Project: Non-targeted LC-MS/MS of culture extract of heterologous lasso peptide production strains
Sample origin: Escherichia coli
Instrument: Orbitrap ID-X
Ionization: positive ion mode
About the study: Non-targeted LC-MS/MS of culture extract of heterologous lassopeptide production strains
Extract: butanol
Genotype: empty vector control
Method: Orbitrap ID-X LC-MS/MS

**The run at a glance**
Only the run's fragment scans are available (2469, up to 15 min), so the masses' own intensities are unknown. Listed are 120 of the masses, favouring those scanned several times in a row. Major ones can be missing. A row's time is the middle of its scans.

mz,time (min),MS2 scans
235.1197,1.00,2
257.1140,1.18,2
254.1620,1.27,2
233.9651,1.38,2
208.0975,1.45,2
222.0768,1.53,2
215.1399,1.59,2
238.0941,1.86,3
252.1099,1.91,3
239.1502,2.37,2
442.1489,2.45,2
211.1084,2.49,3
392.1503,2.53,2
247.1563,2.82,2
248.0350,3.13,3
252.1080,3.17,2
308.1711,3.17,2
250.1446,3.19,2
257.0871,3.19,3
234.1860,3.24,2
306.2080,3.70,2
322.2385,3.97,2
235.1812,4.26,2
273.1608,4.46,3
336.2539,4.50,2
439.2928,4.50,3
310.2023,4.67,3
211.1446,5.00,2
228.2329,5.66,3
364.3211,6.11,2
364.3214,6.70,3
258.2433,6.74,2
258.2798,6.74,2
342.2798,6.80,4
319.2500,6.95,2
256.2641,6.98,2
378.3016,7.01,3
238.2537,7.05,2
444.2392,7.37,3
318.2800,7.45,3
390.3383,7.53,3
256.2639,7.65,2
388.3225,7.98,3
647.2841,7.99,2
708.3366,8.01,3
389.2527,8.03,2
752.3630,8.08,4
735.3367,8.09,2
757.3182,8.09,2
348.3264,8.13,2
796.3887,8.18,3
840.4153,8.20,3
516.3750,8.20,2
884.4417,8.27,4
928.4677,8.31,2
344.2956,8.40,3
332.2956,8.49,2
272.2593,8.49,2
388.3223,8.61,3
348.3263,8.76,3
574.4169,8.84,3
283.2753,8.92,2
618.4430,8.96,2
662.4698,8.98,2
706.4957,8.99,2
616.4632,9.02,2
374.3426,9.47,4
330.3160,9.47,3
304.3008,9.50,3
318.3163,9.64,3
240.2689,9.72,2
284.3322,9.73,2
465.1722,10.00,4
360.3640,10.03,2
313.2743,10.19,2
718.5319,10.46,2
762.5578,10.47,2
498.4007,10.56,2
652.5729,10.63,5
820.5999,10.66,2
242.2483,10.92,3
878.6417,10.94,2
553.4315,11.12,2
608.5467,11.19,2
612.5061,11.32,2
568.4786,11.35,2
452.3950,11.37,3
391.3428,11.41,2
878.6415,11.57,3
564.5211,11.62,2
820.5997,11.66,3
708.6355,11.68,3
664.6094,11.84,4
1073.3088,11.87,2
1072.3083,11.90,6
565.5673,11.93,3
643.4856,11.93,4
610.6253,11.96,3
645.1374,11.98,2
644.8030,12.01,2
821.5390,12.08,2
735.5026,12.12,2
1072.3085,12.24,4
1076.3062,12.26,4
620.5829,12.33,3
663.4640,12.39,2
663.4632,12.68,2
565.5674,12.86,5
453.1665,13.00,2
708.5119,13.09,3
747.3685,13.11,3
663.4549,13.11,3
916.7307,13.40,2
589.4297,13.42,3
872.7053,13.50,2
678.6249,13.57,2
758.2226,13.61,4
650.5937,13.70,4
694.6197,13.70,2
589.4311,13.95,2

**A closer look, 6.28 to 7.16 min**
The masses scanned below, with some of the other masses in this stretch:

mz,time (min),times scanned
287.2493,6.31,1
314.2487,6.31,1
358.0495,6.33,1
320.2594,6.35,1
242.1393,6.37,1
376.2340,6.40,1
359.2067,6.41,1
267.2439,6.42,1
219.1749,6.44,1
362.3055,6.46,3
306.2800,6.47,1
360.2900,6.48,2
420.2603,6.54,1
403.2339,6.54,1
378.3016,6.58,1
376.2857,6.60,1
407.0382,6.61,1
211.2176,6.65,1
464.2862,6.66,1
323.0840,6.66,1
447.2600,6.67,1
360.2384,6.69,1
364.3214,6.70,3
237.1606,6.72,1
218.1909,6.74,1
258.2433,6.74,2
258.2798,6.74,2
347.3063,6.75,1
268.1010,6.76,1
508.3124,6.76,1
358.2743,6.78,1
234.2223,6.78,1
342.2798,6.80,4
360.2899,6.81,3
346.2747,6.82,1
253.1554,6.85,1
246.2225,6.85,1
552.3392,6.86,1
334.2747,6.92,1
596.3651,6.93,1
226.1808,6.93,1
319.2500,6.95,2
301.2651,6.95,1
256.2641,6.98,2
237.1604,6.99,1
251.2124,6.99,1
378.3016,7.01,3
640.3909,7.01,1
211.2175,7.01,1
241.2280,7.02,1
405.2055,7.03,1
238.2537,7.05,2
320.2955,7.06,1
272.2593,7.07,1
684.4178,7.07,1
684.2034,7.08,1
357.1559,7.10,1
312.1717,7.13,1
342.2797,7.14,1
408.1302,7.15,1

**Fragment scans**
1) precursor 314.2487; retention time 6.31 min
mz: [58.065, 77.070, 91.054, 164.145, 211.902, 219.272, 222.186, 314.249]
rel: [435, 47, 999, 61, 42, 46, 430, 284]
The ion is C21H32NO+.
Peak formulas, by exact mass:
- m/z 314.249 C21H32NO+ (precursor)
- m/z 222.186 C14H24NO+ (loss of C7H8)
- m/z 91.054 C7H7+
- m/z 58.065 C3H8N+

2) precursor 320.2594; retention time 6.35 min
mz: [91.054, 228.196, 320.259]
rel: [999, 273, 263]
Likely formula C20H34NO2 ([M]+, ion C20H34NO2+). Likely class: Benzene and substituted derivatives.
Candidates for C20H34NO2 [M]+, with the chance of each:
- C[N+](C)(CCCCCCCCCCC(=O)O)Cc1ccccc1 (in silico) 0.17
- something else 0.83
Peak formulas, by exact mass:
- m/z 320.259 C20H34NO2+ (precursor)
- m/z 228.196 C13H26NO2+ (loss of C7H8)
- m/z 91.054 C7H7+

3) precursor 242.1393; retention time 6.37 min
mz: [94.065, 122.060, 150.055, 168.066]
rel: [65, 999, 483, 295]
Likely formula C12H19NO4 ([M+H]+, ion C12H20NO4+).
Peak formulas, by exact mass:
- m/z 168.066 C8H10NO3+ (loss of C4H10O)
- m/z 122.060 C7H8NO+
- m/z 94.065 C6H8N+

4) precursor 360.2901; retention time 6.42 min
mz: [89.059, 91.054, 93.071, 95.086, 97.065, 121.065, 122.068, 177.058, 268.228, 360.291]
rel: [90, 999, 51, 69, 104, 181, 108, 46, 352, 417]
The ion is C23H38NO2+. Likely class: Benzene and substituted derivatives.
Peak formulas, by exact mass:
- m/z 360.291 C23H38NO2+ (precursor)
- m/z 121.065 C8H9O+
- m/z 97.065 C6H9O+
- m/z 95.086 C7H11+
- m/z 93.071 C7H9+
- m/z 91.054 C7H7+

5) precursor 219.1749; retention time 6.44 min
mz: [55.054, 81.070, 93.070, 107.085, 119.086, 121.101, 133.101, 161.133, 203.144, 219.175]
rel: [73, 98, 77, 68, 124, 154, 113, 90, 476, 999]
The ion is C15H23O+. Likely class: Benzene and substituted derivatives.
Peak formulas, by exact mass:
- m/z 219.175 C15H23O+ (precursor)
- m/z 203.144 C14H19O+ (loss of CH4)
- m/z 161.133 C12H17+ (loss of C3H6O)
- m/z 133.101 C10H13+ (loss of C5H10O)
- m/z 121.101 C9H13+ (loss of C6H10O)
- m/z 119.086 C9H11+
- m/z 107.085 C8H11+
- m/z 93.070 C7H9+
- m/z 81.070 C6H9+
- m/z 55.054 C4H7+

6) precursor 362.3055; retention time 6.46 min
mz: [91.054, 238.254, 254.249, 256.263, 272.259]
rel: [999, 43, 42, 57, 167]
The ion is C23H40NO2+.
Candidates for C23H40NO2 [M]+, with the chance of each:
- C[N+](C)(CCCCCCCCCCCCCC(=O)O)Cc1ccccc1 0.26
- something else 0.74
Peak formulas, by exact mass:
- m/z 272.259 C16H34NO2+ (loss of C7H6)
- m/z 256.263 C16H34NO+
- m/z 238.254 C16H32N+
- m/z 91.054 C7H7+

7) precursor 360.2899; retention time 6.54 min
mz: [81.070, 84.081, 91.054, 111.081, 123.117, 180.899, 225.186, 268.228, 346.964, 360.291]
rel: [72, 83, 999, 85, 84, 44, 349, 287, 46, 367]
The ion is C23H38NO2+. Likely class: Benzene and substituted derivatives.
Peak formulas, by exact mass:
- m/z 360.291 C23H38NO2+ (precursor)
- m/z 268.228 C16H30NO2+ (loss of C7H8)
- m/z 225.186 C14H25O2+
- m/z 123.117 C9H15+
- m/z 111.081 C7H11O+
- m/z 91.054 C7H7+
- m/z 84.081 C5H10N+
- m/z 81.070 C6H9+

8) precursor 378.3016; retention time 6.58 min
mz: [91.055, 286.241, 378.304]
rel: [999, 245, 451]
The ion is C23H40NO3+. This ion alone may not settle the call.
Peak formulas, by exact mass:
- m/z 378.304 C23H40NO3+ (precursor)
- m/z 91.055 C7H7+

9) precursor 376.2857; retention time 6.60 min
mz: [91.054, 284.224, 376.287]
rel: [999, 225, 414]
The ion is C23H38NO3+.
Peak formulas, by exact mass:
- m/z 376.287 C23H38NO3+ (precursor)
- m/z 91.054 C7H7+

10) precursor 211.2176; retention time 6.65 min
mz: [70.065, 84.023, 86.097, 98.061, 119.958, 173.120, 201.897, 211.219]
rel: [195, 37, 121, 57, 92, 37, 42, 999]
By mass alone: 86.097 C5H12N+, 70.065 C4H8N+. Commonly read as 86.097 (leucine or isoleucine immonium), 70.065 (proline immonium), though other structures fit. Formula: undetermined. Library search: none.

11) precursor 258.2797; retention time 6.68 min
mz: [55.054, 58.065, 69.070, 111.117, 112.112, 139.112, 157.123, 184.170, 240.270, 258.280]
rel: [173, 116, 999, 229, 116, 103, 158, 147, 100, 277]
Likely formula C16H35NO ([M+H]+, ion C16H36NO+).
Peak formulas, by exact mass:
- m/z 258.280 C16H36NO+ (precursor)
- m/z 112.112 C7H14N+
- m/z 111.117 C8H15+
- m/z 69.070 C5H9+
- m/z 58.065 C3H8N+
- m/z 55.054 C4H7+

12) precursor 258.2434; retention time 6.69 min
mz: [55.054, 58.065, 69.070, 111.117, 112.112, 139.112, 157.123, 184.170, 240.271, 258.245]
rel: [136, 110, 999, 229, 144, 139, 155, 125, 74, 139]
Likely formula C15H31NO2 ([M+H]+, ion C15H32NO2+). Likely class: Fatty Acyls.
Peak formulas, by exact mass:
- m/z 258.245 C15H32NO2+ (precursor)
- m/z 184.170 C11H22NO+ (loss of C4H10O)
- m/z 157.123 C9H17O2+
- m/z 139.112 C9H15O+
- m/z 112.112 C7H14N+
- m/z 111.117 C8H15+
- m/z 69.070 C5H9+
- m/z 58.065 C3H8N+
- m/z 55.054 C4H7+

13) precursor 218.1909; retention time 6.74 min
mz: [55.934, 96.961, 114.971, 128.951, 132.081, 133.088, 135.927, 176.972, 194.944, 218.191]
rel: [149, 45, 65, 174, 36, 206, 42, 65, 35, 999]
Likely formula C15H23N ([M+H]+, ion C15H24N+).

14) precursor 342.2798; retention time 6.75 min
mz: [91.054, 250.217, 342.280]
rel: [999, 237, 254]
The ion is C23H36NO+.
Peak formulas, by exact mass:
- m/z 342.280 C23H36NO+ (precursor)
- m/z 250.217 C16H28NO+ (loss of C7H8)
- m/z 91.054 C7H7+

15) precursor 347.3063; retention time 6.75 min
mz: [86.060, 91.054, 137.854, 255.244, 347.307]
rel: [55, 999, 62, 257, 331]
The ion is C22H39N2O+.
Candidates for C22H38N2O [M+H]+, with the chance of each:
- 1-benzyl-1-tetradecylurea, CCCCCCCCCCCCCCN(Cc1ccccc1)C(N)=O 0.15
- something else 0.85
Peak formulas, by exact mass:
- m/z 347.307 C22H39N2O+ (precursor)
- m/z 255.244 C15H31N2O+ (loss of C7H8)
- m/z 91.054 C7H7+
- m/z 86.060 C4H8NO+

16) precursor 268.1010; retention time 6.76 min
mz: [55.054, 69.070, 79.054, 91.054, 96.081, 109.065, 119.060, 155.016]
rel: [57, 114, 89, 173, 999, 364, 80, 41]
Likely formula C13H17NO3S ([M+H]+, ion C13H18NO3S+). Likely class: Benzene and substituted derivatives.
Candidates, with the chance of each:
- 5-cyanopentyl 4-methylbenzenesulfonate, Cc1ccc(S(=O)(=O)OCCCCCC#N)cc1 as [M+H]+ 0.30
- (cyclohexylideneamino) 4-methylbenzenesulfonate, Cc1ccc(S(=O)(=O)ON=C2CCCCC2)cc1 as [M+H]+ 0.07
- 6-[(4-methylphenyl)sulfonylamino]hexanoic acid, Cc1ccc(S(=O)(=O)NCCCCCC(=O)O)cc1 as [M+H-H2O]+ 0.03
- something else 0.60
Peak formulas, by exact mass:
- m/z 155.016 C7H7O2S+
- m/z 109.065 C7H9O+
- m/z 96.081 C6H10N+
- m/z 91.054 C7H7+
- m/z 79.054 C6H7+
- m/z 69.070 C5H9+
- m/z 55.054 C4H7+

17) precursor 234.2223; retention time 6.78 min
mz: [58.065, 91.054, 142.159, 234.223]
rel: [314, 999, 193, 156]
Likely formula C16H27N ([M+H]+, ion C16H28N+).
Peak formulas, by exact mass:
- m/z 234.223 C16H28N+ (precursor)
- m/z 142.159 C9H20N+ (loss of C7H8)
- m/z 91.054 C7H7+
- m/z 58.065 C3H8N+

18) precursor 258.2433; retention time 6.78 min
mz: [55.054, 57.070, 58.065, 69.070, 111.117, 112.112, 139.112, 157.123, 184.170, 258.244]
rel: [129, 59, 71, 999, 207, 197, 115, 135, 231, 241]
Likely formula C15H31NO2 ([M+H]+, ion C15H32NO2+). Likely class: Fatty Acyls.
Peak formulas, by exact mass:
- m/z 258.244 C15H32NO2+ (precursor)
- m/z 184.170 C11H22NO+ (loss of C4H10O)
- m/z 157.123 C9H17O2+
- m/z 139.112 C9H15O+
- m/z 112.112 C7H14N+
- m/z 111.117 C8H15+
- m/z 69.070 C5H9+
- m/z 58.065 C3H8N+
- m/z 57.070 C4H9+
- m/z 55.054 C4H7+

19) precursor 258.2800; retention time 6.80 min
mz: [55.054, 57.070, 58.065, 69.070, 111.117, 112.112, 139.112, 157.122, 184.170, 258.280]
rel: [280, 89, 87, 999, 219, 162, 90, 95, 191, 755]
Likely formula C16H35NO ([M+H]+, ion C16H36NO+).
Peak formulas, by exact mass:
- m/z 258.280 C16H36NO+ (precursor)
- m/z 112.112 C7H14N+
- m/z 111.117 C8H15+
- m/z 69.070 C5H9+
- m/z 58.065 C3H8N+
- m/z 57.070 C4H9+
- m/z 55.054 C4H7+

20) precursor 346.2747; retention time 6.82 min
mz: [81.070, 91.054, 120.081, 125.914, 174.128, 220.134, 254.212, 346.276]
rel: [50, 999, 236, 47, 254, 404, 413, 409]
The ion is C22H36NO2+.
Peak formulas, by exact mass:
- m/z 346.276 C22H36NO2+ (precursor)
- m/z 254.212 C15H28NO2+ (loss of C7H8)
- m/z 174.128 C12H16N+
- m/z 120.081 C8H10N+
- m/z 91.054 C7H7+
- m/z 81.070 C6H9+

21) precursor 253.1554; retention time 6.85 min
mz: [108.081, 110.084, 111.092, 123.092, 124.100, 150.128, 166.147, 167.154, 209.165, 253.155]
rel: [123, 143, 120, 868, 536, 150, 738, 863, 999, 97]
Likely formula C13H20N2O3 ([M+H]+, ion C13H21N2O3+).
Peak formulas, by exact mass:
- m/z 253.155 C13H21N2O3+ (precursor)
- m/z 209.165 C12H21N2O+ (loss of CO2)
- m/z 167.154 C10H19N2+ (loss of C3H2O3)
- m/z 150.128 C10H16N+
- m/z 123.092 C7H11N2+
- m/z 111.092 C6H11N2+
- m/z 108.081 C7H10N+

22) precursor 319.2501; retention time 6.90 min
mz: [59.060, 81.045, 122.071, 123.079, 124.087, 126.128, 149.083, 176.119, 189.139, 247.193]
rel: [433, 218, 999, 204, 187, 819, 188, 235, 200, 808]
Tentative formulas, best first: C18H31N4O+, score 0.85. If right, neutral C18H30N4O, [M+H]+. If C18H31N4O+: assigned ions: 189.139 C12H17N2+, 176.119 C10H14N3+, 149.083 C7H9N4+, 126.128 C8H16N+, 124.087 C6H10N3+, 122.071 C6H8N3+, 81.045 C4H5N2+, 59.060 C2H7N2+. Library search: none.

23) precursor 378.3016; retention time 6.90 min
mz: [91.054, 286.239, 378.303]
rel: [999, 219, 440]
The ion is C23H40NO3+.
Peak formulas, by exact mass:
- m/z 378.303 C23H40NO3+ (precursor)
- m/z 91.054 C7H7+

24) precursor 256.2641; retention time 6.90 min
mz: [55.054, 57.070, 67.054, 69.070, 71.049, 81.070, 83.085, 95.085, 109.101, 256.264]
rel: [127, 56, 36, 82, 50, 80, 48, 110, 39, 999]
The ion is C16H34NO+.
Peak formulas, by exact mass:
- m/z 256.264 C16H34NO+ (precursor)
- m/z 109.101 C8H13+
- m/z 95.085 C7H11+
- m/z 83.085 C6H11+
- m/z 81.070 C6H9+
- m/z 71.049 C4H7O+
- m/z 69.070 C5H9+
- m/z 67.054 C5H7+
- m/z 57.070 C4H9+
- m/z 55.054 C4H7+

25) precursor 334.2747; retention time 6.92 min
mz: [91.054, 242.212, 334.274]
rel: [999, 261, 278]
Likely formula C21H36NO2 ([M]+, ion C21H36NO2+).
Candidates for C21H36NO2 [M]+, with the chance of each:
- C[N+](C)(CCCCCCCCCCCC(=O)O)Cc1ccccc1 (in silico) 0.23
- something else 0.77
Peak formulas, by exact mass:
- m/z 334.274 C21H36NO2+ (precursor)
- m/z 242.212 C14H28NO2+ (loss of C7H8)
- m/z 91.054 C7H7+

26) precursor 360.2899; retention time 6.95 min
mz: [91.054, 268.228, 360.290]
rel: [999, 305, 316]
The ion is C23H38NO2+. Likely class: Benzene and substituted derivatives.
Peak formulas, by exact mass:
- m/z 360.290 C23H38NO2+ (precursor)
- m/z 268.228 C16H30NO2+ (loss of C7H8)
- m/z 91.054 C7H7+

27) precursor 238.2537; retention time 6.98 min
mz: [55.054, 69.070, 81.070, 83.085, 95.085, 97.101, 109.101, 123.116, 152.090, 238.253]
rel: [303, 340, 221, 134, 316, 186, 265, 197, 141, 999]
The ion is C16H32N+.
Peak formulas, by exact mass:
- m/z 238.253 C16H32N+ (precursor)
- m/z 123.116 C9H15+
- m/z 109.101 C8H13+
- m/z 97.101 C7H13+
- m/z 95.085 C7H11+
- m/z 83.085 C6H11+
- m/z 81.070 C6H9+
- m/z 69.070 C5H9+
- m/z 55.054 C4H7+

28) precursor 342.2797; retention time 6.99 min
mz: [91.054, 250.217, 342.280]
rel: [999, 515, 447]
The ion is C23H36NO+.
Peak formulas, by exact mass:
- m/z 342.280 C23H36NO+ (precursor)
- m/z 250.217 C16H28NO+ (loss of C7H8)
- m/z 91.054 C7H7+

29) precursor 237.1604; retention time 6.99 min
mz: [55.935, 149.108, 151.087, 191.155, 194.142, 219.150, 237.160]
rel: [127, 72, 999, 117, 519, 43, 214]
Likely formula C13H20N2O2 ([M+H]+, ion C13H21N2O2+).
Peak formulas, by exact mass:
- m/z 237.160 C13H21N2O2+ (precursor)
- m/z 219.150 C13H19N2O+ (loss of H2O)
- m/z 194.142 C11H18N2O+•
- m/z 191.155 C12H19N2+ (loss of CH2O2)
- m/z 151.087 C8H11N2O+ (loss of C5H10O)
- m/z 149.108 C9H13N2+ (loss of C4H8O2)

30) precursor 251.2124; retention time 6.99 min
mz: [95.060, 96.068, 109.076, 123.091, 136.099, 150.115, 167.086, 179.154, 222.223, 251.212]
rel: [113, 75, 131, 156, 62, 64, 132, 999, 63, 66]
Tentative formulas, best first: C15H27N2O+, score 0.62. If right, neutral C15H26N2O, [M+H]+. If C15H27N2O+: assigned ions: 179.154 C11H19N2+, 123.091 C7H11N2+, 109.076 C6H9N2+, 95.060 C5H7N2+. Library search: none.

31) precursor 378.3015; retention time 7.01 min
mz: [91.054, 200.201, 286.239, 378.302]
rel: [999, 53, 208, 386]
The ion is C23H40NO3+. Likely class: Benzene and substituted derivatives.
Peak formulas, by exact mass:
- m/z 378.302 C23H40NO3+ (precursor)
- m/z 200.201 C12H26NO+
- m/z 91.054 C7H7+

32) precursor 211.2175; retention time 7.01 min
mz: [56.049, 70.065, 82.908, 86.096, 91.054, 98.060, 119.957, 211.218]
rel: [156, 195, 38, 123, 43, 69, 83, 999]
The ion is C13H27N2+.
Candidates for C13H26N2 [M+H]+, with the chance of each:
- 4-(3-piperidin-4-ylpropyl)piperidine, C(CC1CCNCC1)CC1CCNCC1 0.46
- something else 0.54
Peak formulas, by exact mass:
- m/z 211.218 C13H27N2+ (precursor)
- m/z 91.054 C7H7+
- m/z 86.096 C5H12N+
- m/z 70.065 C4H8N+
- m/z 56.049 C3H6N+

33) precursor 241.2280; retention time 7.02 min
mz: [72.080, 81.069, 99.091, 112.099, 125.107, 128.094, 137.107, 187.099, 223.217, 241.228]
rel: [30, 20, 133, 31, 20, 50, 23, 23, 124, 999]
Likely formula C14H28N2O ([M+H]+, ion C14H29N2O+).
Peak formulas, by exact mass:
- m/z 241.228 C14H29N2O+ (precursor)
- m/z 223.217 C14H27N2+ (loss of H2O)
- m/z 125.107 C7H13N2+
- m/z 99.091 C5H11N2+
- m/z 81.069 C6H9+
- m/z 72.080 C4H10N+

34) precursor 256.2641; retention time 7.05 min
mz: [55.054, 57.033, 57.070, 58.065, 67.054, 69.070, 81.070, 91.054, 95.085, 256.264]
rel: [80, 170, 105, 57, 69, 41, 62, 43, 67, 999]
The ion is C16H34NO+.
Candidates for C16H30O [M+NH4]+, with the chance of each:
- hexadec-11-en-3-one, CCCCC=CCCCCCCCC(=O)CC 0.11
- something else 0.89
Peak formulas, by exact mass:
- m/z 256.264 C16H34NO+ (precursor)
- m/z 95.085 C7H11+
- m/z 81.070 C6H9+
- m/z 69.070 C5H9+
- m/z 67.054 C5H7+
- m/z 58.065 C3H8N+
- m/z 57.070 C4H9+
- m/z 57.033 C3H5O+
- m/z 55.054 C4H7+

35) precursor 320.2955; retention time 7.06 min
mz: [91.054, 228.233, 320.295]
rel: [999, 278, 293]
The ion is C21H38NO+. Likely class: Benzene and substituted derivatives.
Candidates for C21H38NO [M]+, with the chance of each:
- benzyl-(2-hydroxydodecyl)-dimethylazanium, CCCCCCCCCCC(O)C[N+](C)(C)Cc1ccccc1 0.18
- benzyl-(12-hydroxydodecyl)-dimethylazanium, C[N+](C)(CCCCCCCCCCCCO)Cc1ccccc1 0.12
- benzyl-(11-hydroxydodecyl)-dimethylazanium, CC(O)CCCCCCCCCC[N+](C)(C)Cc1ccccc1 0.05
- something else 0.65
Peak formulas, by exact mass:
- m/z 320.295 C21H38NO+ (precursor)
- m/z 228.233 C14H30NO+ (loss of C7H8)
- m/z 91.054 C7H7+

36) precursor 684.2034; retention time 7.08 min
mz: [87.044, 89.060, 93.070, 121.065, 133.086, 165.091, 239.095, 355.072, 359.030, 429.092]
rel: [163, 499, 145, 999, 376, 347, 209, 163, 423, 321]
By mass alone: 165.091 C10H13O2+, 133.086 C6H13O3+, 121.065 C8H9O+, 93.070 C7H9+, 89.060 C4H9O2+, 87.044 C4H7O2+. Commonly read as 133.086 (polyethylene glycol unit), 89.060 (polyethylene glycol unit), though other structures fit. Formula: undetermined. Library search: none.

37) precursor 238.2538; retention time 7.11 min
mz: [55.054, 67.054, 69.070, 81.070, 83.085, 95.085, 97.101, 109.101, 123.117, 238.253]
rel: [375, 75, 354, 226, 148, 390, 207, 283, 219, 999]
The ion is C16H32N+.
Peak formulas, by exact mass:
- m/z 238.253 C16H32N+ (precursor)
- m/z 123.117 C9H15+
- m/z 109.101 C8H13+
- m/z 97.101 C7H13+
- m/z 95.085 C7H11+
- m/z 83.085 C6H11+
- m/z 81.070 C6H9+
- m/z 69.070 C5H9+
- m/z 67.054 C5H7+
- m/z 55.054 C4H7+

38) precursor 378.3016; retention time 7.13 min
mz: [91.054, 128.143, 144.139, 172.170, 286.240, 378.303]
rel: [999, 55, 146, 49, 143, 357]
The ion is C23H40NO3+.
Peak formulas, by exact mass:
- m/z 378.303 C23H40NO3+ (precursor)
- m/z 172.170 C10H22NO+
- m/z 144.139 C8H18NO+
- m/z 128.143 C8H18N+
- m/z 91.054 C7H7+

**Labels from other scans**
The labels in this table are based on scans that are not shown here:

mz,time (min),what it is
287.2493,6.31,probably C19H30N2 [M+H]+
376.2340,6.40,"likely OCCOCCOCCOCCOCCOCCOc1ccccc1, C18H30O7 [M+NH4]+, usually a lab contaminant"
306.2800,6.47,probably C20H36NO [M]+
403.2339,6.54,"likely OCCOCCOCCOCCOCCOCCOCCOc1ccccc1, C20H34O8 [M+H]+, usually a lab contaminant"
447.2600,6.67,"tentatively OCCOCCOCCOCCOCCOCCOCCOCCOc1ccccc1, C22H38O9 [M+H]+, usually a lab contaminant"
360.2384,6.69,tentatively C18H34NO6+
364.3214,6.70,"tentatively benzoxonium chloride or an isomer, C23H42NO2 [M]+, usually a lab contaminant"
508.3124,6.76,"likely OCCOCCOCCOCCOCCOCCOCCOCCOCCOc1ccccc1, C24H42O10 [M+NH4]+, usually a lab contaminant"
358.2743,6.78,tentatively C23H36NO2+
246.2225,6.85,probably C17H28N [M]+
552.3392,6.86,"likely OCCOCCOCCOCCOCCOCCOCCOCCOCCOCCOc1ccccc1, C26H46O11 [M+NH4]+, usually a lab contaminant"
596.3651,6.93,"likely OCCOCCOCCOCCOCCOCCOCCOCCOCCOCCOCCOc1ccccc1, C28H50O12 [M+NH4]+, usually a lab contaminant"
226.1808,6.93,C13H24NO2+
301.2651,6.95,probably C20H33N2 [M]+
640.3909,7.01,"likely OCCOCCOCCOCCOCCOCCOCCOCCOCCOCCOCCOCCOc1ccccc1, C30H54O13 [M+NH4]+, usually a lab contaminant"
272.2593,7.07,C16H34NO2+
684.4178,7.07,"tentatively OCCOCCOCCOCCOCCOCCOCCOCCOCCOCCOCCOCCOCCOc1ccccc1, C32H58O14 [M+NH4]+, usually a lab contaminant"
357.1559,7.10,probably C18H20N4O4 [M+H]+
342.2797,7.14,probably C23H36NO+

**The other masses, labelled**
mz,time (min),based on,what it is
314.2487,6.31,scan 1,C21H32NO+
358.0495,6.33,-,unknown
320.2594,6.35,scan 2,probably C20H34NO2 [M]+
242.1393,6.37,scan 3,probably C12H19NO4 [M+H]+
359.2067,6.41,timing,"probably [M+H]+ of the molecule that gives 376.2340 (likely OCCOCCOCCOCCOCCOCCOc1ccccc1), usually a lab contaminant"
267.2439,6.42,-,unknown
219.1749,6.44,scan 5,C15H23O+
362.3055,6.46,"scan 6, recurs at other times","C23H40NO2+ (perhaps background, or a peak's tail)"
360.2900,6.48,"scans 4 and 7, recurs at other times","C23H38NO2+ (perhaps background, or a peak's tail)"
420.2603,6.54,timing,"probably [M+NH4]+ of the molecule that gives 403.2339 (likely OCCOCCOCCOCCOCCOCCOCCOc1ccccc1), usually a lab contaminant"
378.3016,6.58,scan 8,probably C23H40NO3+
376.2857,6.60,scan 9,C23H38NO3+
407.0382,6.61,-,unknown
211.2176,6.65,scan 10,unknown
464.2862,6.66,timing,"probably [M+NH4]+ of the molecule that gives 447.2600 (tentatively OCCOCCOCCOCCOCCOCCOCCOCCOc1ccccc1), usually a lab contaminant"
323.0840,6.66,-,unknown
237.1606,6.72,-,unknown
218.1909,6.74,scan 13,probably C15H23N [M+H]+
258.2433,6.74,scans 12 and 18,probably C15H31NO2 [M+H]+
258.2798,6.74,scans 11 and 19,probably C16H35NO [M+H]+
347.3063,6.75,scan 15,C22H39N2O+
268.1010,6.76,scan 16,probably C13H17NO3S [M+H]+
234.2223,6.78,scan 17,probably C16H27N [M+H]+
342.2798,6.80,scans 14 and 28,C23H36NO+
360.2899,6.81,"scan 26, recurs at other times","C23H38NO2+ (perhaps background, or a peak's tail)"
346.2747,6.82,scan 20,C22H36NO2+
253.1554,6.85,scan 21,probably C13H20N2O3 [M+H]+
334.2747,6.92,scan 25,probably C21H36NO2 [M]+
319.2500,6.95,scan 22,unknown
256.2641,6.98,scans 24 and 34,C16H34NO+
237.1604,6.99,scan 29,probably C13H20N2O2 [M+H]+
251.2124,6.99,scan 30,unknown
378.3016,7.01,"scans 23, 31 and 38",C23H40NO3+
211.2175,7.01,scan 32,C13H27N2+
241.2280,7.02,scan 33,probably C14H28N2O [M+H]+
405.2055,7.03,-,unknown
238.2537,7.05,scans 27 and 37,C16H32N+
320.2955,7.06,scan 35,C21H38NO+
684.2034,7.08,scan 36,unknown
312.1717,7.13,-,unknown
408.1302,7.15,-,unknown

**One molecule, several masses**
- At 6.40 min, 2 masses probably come from one molecule, likely OCCOCCOCCOCCOCCOCCOc1ccccc1 (C18H30O7), usually a lab contaminant: 376.2340 [M+NH4]+ and 359.2067 [M+H]+.
- At 6.54 min, 2 masses probably come from one molecule, likely OCCOCCOCCOCCOCCOCCOCCOc1ccccc1 (C20H34O8), usually a lab contaminant: 403.2339 [M+H]+ and 420.2603 [M+NH4]+.
- At 6.67 min, 2 masses probably come from one molecule, tentatively OCCOCCOCCOCCOCCOCCOCCOCCOc1ccccc1 (C22H38O9), usually a lab contaminant: 447.2600 [M+H]+ and 464.2862 [M+NH4]+.